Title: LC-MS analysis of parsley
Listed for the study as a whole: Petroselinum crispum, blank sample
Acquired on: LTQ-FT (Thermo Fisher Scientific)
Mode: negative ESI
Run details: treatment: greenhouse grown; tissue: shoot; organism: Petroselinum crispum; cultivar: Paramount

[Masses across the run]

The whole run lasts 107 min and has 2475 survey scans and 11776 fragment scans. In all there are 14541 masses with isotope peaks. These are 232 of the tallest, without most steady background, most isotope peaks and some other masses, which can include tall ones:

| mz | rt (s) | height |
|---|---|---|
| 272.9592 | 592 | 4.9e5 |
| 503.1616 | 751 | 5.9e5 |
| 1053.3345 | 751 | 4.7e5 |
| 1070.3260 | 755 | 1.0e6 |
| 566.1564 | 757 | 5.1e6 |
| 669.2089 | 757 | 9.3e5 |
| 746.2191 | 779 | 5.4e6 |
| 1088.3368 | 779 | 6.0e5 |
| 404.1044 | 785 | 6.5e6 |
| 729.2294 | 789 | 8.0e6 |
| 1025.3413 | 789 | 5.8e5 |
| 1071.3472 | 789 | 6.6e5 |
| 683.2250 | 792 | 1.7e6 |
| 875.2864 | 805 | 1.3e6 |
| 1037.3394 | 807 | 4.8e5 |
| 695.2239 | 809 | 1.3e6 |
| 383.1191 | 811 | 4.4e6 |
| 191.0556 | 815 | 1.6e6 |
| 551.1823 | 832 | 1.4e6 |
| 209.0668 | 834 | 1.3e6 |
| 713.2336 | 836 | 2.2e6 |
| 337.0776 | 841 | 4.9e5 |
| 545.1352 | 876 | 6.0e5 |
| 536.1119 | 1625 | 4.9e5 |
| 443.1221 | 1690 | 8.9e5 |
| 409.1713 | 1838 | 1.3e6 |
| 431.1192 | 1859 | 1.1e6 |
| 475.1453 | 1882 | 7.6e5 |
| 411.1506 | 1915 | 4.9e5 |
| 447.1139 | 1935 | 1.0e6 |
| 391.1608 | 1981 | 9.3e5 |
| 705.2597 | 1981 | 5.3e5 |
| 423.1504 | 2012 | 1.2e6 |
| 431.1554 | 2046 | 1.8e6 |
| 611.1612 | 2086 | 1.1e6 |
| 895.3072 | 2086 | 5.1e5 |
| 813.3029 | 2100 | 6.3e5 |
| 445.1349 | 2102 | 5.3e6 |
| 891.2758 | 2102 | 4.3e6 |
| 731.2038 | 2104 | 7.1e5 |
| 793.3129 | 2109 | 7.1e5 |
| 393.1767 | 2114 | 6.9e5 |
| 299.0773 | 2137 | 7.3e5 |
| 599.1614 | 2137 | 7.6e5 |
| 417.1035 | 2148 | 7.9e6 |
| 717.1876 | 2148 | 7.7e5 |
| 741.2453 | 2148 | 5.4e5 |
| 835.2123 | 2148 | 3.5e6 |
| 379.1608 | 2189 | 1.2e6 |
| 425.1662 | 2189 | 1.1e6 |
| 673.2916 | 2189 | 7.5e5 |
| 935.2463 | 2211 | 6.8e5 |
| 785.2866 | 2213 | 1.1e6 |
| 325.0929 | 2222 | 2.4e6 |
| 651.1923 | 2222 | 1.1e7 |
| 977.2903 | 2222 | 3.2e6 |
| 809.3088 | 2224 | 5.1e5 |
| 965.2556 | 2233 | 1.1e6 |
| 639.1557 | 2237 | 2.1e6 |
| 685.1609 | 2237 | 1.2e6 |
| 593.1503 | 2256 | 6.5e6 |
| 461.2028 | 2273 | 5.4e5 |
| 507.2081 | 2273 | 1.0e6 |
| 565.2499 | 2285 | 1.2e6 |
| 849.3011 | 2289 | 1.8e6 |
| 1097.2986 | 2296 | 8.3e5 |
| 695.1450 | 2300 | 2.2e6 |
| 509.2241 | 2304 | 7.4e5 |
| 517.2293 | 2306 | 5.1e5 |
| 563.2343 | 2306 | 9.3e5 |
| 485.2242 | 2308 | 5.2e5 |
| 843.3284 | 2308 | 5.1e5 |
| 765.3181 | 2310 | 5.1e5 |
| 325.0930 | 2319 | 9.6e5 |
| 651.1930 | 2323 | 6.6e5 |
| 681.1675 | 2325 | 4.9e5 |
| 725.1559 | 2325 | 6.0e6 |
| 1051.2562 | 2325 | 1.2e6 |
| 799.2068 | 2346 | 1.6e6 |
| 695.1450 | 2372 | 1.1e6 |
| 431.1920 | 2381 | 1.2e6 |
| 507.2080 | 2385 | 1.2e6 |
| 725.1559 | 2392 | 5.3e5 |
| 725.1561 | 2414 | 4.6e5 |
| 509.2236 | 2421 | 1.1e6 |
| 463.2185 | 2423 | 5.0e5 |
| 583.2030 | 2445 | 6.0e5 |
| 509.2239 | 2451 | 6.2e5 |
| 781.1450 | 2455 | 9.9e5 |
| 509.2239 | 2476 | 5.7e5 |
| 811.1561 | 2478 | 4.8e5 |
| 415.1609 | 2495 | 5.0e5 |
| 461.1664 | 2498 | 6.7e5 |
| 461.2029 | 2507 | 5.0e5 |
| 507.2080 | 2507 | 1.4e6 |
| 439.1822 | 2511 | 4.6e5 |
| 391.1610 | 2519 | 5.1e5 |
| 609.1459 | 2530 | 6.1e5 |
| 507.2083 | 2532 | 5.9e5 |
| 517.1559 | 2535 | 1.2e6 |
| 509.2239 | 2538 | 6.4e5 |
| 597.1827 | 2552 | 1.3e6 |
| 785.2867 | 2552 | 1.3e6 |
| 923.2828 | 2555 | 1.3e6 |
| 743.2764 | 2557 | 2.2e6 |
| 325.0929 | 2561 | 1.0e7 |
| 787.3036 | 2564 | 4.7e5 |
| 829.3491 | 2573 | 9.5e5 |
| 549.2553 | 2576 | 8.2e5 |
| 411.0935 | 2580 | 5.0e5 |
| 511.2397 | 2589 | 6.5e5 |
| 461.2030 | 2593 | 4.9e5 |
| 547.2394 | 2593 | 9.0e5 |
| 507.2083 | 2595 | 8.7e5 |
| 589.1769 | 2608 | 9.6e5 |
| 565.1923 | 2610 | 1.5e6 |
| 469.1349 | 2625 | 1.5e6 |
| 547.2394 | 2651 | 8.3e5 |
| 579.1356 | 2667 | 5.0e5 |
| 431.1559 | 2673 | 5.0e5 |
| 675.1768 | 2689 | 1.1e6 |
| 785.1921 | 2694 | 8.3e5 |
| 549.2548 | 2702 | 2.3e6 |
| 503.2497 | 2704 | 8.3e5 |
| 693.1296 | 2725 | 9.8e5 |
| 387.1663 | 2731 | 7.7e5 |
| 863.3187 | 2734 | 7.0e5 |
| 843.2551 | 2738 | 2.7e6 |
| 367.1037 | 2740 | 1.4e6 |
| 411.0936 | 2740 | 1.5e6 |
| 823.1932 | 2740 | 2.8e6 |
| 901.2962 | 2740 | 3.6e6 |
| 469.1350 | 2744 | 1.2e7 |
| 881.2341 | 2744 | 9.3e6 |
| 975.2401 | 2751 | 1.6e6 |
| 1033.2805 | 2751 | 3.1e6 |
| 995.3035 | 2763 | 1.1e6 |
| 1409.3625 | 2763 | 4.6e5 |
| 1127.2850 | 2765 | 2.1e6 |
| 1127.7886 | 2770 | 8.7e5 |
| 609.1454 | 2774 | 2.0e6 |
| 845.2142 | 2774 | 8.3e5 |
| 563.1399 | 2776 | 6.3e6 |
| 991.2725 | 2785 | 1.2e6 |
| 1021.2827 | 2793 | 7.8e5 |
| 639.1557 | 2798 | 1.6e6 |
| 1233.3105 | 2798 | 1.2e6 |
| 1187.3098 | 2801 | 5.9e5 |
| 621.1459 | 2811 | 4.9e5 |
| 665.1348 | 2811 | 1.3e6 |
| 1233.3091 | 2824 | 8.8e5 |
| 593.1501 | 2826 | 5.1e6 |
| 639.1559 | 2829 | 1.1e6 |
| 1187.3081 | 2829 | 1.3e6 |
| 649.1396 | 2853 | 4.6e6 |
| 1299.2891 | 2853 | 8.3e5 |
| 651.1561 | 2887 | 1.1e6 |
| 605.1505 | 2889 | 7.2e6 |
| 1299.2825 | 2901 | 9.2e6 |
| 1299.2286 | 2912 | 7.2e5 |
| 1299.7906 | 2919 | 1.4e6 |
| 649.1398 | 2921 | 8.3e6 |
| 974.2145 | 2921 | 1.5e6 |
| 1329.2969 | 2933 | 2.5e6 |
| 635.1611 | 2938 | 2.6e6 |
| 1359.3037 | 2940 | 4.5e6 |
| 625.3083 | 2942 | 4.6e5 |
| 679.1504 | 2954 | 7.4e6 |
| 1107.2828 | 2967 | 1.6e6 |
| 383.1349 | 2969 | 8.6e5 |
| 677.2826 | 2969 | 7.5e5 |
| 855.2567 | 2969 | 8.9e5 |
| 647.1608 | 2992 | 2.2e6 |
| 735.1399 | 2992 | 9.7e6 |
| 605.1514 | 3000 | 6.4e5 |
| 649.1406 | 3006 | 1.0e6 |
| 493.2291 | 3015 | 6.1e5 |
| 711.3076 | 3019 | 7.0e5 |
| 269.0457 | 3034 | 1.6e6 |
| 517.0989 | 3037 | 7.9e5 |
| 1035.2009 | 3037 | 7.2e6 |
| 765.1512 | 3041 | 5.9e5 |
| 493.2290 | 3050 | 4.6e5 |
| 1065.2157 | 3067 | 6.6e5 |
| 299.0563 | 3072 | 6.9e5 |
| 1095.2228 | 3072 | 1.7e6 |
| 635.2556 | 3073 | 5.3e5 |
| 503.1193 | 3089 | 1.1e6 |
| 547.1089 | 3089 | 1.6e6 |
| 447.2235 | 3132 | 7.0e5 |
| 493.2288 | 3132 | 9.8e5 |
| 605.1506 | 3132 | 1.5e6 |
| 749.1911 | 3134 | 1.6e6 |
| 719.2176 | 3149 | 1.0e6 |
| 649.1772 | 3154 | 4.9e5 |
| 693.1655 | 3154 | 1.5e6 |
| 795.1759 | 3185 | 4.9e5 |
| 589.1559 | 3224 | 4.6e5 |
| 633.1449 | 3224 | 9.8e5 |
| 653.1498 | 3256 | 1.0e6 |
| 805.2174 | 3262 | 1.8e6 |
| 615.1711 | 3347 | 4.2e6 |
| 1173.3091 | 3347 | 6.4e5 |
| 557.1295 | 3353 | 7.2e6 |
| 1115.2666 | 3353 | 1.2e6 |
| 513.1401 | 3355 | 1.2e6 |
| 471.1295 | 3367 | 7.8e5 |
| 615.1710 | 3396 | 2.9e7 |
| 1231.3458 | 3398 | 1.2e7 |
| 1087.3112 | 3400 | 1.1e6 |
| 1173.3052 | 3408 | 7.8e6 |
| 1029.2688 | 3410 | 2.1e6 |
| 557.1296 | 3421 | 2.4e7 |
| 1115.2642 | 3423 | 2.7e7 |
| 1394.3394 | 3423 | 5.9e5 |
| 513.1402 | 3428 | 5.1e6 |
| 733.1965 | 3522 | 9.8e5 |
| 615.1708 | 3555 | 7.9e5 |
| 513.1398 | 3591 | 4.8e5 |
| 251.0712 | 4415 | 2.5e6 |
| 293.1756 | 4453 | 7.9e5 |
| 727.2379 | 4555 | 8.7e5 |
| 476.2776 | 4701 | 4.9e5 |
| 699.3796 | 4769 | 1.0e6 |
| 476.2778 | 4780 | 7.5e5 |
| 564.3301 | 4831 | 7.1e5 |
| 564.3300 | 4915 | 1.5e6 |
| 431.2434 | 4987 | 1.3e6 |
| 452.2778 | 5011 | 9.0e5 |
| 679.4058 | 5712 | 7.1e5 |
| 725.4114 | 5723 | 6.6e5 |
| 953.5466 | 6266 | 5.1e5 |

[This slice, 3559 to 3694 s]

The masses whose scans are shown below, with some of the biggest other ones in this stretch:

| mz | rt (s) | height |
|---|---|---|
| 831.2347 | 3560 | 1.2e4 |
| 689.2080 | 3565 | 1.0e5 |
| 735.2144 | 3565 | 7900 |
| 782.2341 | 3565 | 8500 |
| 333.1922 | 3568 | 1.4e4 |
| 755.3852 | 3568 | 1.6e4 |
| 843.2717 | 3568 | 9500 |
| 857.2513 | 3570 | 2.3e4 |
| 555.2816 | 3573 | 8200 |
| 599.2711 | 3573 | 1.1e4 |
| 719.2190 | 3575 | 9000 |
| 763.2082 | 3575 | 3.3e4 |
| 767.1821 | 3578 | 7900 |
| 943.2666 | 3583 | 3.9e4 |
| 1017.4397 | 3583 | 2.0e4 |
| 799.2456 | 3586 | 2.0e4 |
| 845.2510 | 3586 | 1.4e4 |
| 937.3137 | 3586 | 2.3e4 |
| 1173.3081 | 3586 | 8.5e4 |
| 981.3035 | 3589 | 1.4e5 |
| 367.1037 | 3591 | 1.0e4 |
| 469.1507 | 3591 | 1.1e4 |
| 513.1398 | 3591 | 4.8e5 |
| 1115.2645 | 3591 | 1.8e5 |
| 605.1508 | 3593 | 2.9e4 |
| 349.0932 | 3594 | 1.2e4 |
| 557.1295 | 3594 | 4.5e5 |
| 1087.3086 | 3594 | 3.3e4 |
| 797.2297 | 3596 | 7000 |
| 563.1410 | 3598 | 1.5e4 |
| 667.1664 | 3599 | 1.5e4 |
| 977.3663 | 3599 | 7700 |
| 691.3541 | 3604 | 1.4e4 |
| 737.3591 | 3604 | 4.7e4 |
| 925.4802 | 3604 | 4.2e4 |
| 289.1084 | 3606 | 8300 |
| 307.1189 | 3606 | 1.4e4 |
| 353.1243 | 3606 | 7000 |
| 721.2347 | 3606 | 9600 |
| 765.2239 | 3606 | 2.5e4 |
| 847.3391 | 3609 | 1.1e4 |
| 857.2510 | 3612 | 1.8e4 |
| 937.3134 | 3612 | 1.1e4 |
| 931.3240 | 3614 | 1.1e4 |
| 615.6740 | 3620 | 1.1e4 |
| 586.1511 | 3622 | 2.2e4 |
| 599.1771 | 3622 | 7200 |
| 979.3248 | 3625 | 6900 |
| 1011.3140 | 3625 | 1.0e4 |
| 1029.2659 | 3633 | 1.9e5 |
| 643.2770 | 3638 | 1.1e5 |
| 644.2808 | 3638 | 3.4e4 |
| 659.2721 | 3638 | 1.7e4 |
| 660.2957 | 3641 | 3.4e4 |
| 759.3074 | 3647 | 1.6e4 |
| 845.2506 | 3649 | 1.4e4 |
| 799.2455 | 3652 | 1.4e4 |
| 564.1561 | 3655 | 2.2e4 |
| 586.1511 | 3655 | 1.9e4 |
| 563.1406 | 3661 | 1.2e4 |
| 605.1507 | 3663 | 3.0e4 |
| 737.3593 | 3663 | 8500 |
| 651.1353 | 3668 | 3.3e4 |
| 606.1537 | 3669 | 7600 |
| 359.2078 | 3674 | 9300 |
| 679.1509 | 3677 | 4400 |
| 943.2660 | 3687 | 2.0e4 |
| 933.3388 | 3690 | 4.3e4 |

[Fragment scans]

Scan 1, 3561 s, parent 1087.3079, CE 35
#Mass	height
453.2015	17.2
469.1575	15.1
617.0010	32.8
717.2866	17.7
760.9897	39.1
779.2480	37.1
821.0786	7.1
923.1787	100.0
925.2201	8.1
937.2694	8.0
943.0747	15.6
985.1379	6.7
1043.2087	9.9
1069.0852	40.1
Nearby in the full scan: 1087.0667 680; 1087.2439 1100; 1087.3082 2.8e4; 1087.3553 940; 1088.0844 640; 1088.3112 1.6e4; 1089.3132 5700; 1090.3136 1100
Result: Ion formula probably C54H55O24-. This scan alone may not settle the call.

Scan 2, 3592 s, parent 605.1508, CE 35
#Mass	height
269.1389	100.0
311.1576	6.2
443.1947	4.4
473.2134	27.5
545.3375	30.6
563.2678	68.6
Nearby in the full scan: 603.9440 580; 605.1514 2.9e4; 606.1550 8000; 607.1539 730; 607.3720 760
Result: The ion is C28H29O15-. This scan alone may not settle the call. Much of the strong signal is not assigned to this ion.

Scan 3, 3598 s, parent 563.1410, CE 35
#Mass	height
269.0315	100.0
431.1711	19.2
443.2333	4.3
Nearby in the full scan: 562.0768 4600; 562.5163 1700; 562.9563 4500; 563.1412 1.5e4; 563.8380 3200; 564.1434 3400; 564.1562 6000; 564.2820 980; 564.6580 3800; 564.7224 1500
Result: C26H27O14- fits the precursor's mass; [M-H]- of C26H28O14. Structure not assigned.
Fragment ions:
- 269.0315: C11H9O8-
- 431.1711: C23H27O8- (C3O6 lost)

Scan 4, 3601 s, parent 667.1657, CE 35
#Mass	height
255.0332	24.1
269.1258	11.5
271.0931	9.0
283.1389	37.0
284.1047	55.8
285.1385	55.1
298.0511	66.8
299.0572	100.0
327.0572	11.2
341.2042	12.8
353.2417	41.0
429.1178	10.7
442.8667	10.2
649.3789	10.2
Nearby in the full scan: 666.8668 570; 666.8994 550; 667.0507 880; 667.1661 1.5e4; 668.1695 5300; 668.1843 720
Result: Tentative formulas, best first: C20H37N4O17P2-, score 0.16.

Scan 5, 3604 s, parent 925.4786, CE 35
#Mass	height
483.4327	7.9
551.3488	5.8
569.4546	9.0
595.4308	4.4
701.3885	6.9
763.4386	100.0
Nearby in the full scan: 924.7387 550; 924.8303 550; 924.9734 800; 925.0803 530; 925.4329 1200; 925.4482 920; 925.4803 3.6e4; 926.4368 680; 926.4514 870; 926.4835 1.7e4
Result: Ion formula probably C47H73O18-. This scan alone may not settle the call.

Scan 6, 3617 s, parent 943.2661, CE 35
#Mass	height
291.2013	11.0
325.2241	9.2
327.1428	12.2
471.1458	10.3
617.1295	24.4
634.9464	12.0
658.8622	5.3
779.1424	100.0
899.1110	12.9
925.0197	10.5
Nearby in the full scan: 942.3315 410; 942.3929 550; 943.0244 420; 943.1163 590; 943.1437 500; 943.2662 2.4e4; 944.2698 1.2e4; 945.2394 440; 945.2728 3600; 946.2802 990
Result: Ion formula probably C48H47O20-. This scan alone may not settle the call.

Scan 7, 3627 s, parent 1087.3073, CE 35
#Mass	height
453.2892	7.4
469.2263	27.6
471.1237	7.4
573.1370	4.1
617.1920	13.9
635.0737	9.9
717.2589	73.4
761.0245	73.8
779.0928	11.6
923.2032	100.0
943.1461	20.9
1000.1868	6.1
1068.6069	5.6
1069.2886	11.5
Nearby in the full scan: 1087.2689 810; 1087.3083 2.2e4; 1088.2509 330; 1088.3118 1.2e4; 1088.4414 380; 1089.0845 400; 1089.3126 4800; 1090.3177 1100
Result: Ion formula probably C54H55O24-. This scan alone may not settle the call. (p = 0.78).
Fragment ions:
- 471.1237: C31H19O5-
- 617.1920: C23H37O19-
- 635.0737: C23H23O21-
- 779.0928: C32H27O23-
- 923.2032: C47H39O20- (C7H16O4 lost)

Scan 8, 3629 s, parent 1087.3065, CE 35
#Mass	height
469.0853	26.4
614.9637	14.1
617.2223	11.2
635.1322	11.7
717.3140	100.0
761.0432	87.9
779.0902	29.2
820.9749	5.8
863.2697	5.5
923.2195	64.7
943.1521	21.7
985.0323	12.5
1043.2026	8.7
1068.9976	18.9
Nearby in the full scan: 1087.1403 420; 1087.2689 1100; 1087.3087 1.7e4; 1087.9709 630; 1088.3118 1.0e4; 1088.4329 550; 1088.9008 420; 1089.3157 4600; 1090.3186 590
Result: Ion formula probably C54H55O24-. This scan alone may not settle the call.

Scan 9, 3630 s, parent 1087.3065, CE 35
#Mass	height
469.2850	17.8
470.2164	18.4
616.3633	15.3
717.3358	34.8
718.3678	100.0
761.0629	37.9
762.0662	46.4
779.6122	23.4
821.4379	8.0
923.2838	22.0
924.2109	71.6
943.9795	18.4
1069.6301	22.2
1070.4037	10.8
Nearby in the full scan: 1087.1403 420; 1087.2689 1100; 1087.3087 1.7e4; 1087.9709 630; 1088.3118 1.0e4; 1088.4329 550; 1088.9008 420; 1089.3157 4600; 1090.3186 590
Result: Ion formula probably C54H55O24-. This scan alone may not settle the call. (p = 0.77).
Fragment ions:
- 470.2164: C23H34O10-•
- 761.0629: C35H21O20-
- 924.2109: C47H40O20-•

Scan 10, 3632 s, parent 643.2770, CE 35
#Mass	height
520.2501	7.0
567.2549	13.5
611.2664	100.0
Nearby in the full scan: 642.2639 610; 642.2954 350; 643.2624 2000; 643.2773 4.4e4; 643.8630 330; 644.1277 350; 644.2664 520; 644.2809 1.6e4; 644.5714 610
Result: Ion formula probably C35H39N4O8-. This scan alone may not settle the call.

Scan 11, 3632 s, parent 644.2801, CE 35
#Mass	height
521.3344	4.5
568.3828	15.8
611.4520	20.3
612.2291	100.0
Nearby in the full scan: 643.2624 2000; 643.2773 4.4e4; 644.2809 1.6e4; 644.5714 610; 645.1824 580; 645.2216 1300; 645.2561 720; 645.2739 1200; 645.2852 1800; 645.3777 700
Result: Ion formula probably C35H39N4O8-. The selected precursor is its M+1 isotope peak.

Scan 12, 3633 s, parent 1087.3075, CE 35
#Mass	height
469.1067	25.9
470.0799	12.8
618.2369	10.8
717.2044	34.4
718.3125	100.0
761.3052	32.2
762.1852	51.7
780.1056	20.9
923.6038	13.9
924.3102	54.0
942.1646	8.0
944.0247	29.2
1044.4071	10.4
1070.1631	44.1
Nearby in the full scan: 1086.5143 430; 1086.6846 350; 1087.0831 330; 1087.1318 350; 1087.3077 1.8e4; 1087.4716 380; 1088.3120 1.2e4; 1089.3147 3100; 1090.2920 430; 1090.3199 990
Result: Ion formula probably C54H55O24-. (p = 0.79).
Fragment ions:
- 717.2044: C34H37O17-
- 718.3125: C44H46O9-•
- 762.1852: C31H38O22-•
- 780.1056: C32H28O23-•

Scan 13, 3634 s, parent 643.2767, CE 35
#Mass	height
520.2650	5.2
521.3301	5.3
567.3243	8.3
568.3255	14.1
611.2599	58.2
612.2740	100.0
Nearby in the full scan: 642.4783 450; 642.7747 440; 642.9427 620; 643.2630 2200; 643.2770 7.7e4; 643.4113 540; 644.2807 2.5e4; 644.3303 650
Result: Ion formula probably C35H39N4O8-. This scan alone may not settle the call.

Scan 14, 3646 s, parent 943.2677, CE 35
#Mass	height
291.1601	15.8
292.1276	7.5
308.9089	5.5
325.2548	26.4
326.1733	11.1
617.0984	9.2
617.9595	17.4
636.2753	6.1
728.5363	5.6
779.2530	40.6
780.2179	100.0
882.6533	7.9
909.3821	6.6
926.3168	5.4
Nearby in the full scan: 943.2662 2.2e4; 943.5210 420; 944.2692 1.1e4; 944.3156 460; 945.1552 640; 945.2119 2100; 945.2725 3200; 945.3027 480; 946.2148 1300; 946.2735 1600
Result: Ion formula probably C48H47O20-. This scan alone may not settle the call. (p = 0.75).
Fragment ions:
- 291.1601: C17H23O4-
- 325.2548: C23H33O-
- 326.1733: C17H26O6-•
- 617.0984: C24H25O19-
- 780.2179: C46H36O12-•

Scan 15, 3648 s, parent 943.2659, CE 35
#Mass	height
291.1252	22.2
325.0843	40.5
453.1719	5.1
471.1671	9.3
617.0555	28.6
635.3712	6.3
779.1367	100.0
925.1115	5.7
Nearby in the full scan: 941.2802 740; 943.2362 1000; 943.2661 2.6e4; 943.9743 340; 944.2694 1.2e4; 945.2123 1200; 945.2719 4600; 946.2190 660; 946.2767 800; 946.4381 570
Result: Ion formula probably C48H47O20-. This scan alone may not settle the call. Much of the strong signal is not assigned to this ion.

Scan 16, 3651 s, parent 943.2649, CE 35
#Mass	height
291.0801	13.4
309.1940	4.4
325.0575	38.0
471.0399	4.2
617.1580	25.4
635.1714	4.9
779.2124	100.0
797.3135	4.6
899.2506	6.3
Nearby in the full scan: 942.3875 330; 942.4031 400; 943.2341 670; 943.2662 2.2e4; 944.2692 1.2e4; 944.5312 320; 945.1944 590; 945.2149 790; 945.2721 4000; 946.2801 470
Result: Ion formula probably C48H47O20-. This scan alone may not settle the call. (p = 0.75).
Fragment ions:
- 325.0575: C14H13O9-
- 471.0399: C18H15O15-
- 617.1580: C22H33O20-
- 779.2124: C46H35O12-

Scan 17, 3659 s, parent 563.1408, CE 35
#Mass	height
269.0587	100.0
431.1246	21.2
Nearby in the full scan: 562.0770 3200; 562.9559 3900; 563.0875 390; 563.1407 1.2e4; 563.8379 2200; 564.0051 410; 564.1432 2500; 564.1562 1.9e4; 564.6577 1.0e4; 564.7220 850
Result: Ion formula probably C26H27O14-. This ion alone may not settle the call.

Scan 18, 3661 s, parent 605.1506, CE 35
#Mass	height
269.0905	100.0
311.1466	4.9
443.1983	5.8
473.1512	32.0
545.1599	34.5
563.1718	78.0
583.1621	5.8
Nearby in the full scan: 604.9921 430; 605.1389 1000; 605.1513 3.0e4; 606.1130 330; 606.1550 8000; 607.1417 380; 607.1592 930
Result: Ion formula probably C28H29O15-. This scan alone may not settle the call. Much of the strong signal is not assigned to this ion.

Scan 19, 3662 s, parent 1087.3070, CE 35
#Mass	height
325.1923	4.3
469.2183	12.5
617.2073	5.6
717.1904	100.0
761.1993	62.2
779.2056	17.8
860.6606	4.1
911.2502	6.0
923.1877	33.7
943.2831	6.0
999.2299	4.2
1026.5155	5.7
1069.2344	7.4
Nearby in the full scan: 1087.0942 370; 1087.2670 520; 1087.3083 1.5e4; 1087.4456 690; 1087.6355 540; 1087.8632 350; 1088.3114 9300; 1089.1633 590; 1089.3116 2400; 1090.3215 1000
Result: Ion formula probably C54H55O24-. (p = 0.56).
Fragment ions:
- 469.2183: C34H29O2-
- 617.2073: C27H37O16-
- 717.1904: C30H37O20-
- 761.1993: C28H41O24-
- 779.2056: C35H39O20-
- 911.2502: C40H47O24- (C14H8 lost)
- 923.1877: C43H39O23- (C11H16O lost)
- 943.2831: C52H47O17-

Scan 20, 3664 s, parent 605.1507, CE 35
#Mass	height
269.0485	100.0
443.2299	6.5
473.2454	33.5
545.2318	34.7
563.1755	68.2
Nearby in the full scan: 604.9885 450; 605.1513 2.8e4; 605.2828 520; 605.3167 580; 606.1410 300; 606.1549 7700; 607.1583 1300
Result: Ion formula probably C28H29O15-. Much of the strong signal is not assigned to this ion.

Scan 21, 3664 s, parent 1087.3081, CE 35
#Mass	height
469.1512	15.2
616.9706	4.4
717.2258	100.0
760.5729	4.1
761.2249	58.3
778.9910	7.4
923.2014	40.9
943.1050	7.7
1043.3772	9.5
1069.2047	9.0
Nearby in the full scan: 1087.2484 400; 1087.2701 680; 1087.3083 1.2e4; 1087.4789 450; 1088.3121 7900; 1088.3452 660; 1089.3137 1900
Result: Ion formula probably C54H55O24-. (p = 0.81).
Fragment ions:
- 469.1512: C25H25O9-
- 717.2258: C31H41O19-
- 761.2249: C43H37O13-
- 923.2014: C47H39O20- (C7H16O4 lost)

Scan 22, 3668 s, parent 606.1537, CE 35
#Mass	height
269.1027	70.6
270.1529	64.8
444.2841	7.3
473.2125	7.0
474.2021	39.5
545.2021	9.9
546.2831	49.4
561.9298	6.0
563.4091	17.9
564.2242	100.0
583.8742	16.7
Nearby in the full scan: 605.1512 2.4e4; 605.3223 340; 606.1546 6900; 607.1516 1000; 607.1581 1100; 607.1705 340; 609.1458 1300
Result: Ion formula probably C28H29O15-. The selected precursor is its M+1 isotope peak.

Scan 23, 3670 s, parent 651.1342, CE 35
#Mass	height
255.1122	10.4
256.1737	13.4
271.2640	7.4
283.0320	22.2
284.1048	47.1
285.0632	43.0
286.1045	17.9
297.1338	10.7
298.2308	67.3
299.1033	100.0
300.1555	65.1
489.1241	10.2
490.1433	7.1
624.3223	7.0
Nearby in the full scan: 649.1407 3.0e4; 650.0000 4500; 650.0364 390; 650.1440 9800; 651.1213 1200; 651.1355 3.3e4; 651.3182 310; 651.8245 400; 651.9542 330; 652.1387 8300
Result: Tentative formulas, best first: C19H33N4O17P2-, score 0.11.

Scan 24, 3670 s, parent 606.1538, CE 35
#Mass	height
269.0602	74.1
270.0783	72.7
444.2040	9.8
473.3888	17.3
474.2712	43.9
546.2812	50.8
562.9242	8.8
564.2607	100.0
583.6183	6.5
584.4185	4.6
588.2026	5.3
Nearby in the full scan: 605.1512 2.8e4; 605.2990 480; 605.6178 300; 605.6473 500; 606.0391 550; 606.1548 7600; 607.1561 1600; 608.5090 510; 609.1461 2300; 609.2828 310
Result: The ion is C28H29O15-. The selected precursor is its M+1 isotope peak.

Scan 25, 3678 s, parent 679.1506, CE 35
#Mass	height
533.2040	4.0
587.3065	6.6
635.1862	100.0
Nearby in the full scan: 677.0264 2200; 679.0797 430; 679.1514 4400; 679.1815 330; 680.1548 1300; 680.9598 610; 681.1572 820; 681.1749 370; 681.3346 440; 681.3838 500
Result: Ion formula probably C30H31O18-. Much of the strong signal is not assigned to this ion.

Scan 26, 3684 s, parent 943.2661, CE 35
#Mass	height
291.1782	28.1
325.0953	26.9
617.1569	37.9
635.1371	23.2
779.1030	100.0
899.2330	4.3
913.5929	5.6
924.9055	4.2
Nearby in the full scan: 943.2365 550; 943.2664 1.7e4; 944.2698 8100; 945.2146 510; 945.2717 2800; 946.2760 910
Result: Ion formula probably C48H47O20-. This scan alone may not settle the call.

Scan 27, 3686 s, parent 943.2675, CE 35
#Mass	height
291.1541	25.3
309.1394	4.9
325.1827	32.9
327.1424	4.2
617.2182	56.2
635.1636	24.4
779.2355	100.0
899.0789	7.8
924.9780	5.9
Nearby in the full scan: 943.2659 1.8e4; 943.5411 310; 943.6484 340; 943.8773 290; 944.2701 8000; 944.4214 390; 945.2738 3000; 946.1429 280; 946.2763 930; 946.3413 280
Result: Ion formula probably C48H47O20-. This scan alone may not settle the call. (p = 0.73).
Fragment ions:
- 617.2182: C38H33O8-
- 635.1636: C29H31O16-
- 779.2355: C43H39O14- (C5H8O6 lost)

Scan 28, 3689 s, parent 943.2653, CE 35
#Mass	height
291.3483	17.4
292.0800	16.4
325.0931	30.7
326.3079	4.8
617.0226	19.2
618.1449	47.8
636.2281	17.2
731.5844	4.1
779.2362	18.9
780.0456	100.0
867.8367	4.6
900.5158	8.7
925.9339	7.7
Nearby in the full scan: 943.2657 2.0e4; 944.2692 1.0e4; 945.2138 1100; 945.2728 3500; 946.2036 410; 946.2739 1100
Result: Ion formula probably C48H47O20-.

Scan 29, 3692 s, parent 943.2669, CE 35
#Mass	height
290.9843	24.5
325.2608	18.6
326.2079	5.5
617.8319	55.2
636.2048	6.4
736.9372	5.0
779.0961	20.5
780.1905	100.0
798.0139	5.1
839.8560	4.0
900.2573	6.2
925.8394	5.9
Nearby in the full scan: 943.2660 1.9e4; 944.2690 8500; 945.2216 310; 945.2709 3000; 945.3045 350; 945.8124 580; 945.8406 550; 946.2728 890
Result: Ion formula probably C48H47O20-. This scan alone may not settle the call. (p = 0.73).
Fragment ions:
- 780.1905: C38H36O18-•

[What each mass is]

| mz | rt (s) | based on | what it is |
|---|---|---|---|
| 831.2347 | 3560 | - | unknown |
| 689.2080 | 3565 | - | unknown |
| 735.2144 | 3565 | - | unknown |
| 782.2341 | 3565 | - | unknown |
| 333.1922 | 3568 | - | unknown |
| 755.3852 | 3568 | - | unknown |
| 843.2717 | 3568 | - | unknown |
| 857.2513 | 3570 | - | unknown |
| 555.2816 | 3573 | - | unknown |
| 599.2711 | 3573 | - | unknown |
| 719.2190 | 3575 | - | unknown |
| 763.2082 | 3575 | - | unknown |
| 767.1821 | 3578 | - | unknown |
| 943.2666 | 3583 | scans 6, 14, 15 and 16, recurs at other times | tentatively C48H47O20- (perhaps background, or a peak's tail) |
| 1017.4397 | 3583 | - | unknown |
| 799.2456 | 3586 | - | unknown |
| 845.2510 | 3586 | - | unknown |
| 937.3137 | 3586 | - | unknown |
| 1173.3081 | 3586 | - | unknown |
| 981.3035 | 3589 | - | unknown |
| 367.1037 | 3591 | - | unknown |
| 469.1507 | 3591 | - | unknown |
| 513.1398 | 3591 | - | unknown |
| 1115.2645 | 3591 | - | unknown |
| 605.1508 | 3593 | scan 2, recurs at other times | probably C28H29O15- (the spectrum may be mixed) (perhaps background, or a peak's tail) |
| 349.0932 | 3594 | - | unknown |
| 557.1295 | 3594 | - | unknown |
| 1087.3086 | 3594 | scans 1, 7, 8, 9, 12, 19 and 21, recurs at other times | tentatively C54H55O24- (perhaps background, or a peak's tail) |
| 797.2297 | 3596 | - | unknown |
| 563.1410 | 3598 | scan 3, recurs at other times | probably C26H28O14 [M-H]- (perhaps background, or a peak's tail) |
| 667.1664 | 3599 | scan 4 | unknown |
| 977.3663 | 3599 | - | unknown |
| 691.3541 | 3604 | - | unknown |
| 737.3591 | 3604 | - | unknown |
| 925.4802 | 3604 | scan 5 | tentatively C47H73O18- |
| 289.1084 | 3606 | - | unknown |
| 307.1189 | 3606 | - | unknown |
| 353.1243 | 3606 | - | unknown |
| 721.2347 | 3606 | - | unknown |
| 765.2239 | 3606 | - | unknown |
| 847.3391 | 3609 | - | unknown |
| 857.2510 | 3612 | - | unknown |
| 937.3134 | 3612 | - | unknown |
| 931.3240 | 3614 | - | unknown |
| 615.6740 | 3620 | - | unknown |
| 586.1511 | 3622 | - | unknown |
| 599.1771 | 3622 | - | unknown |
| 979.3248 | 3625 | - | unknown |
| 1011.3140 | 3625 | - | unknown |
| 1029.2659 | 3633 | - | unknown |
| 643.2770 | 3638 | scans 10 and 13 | tentatively C35H39N4O8- |
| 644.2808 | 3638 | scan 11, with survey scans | probably an isotope peak of 643.2770 |
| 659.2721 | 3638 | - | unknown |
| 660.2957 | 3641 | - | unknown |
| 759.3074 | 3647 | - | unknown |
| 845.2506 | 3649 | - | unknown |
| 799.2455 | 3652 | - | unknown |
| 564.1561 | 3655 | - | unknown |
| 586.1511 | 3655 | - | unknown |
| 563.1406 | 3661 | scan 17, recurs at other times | tentatively C26H27O14- (perhaps background, or a peak's tail) |
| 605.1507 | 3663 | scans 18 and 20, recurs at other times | tentatively C28H29O15- (the spectrum may be mixed) (perhaps background, or a peak's tail) |
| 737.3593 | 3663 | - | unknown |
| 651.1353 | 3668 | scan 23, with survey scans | probably an isotope peak of 649.1409 |
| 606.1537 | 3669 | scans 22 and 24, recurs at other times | perhaps an isotope peak of C28H29O15- (perhaps background, or a peak's tail) |
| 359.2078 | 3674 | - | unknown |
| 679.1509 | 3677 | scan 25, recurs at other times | tentatively C30H31O18- (the spectrum may be mixed) (perhaps background, or a peak's tail) |
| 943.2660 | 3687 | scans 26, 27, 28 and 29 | tentatively C48H47O20- |
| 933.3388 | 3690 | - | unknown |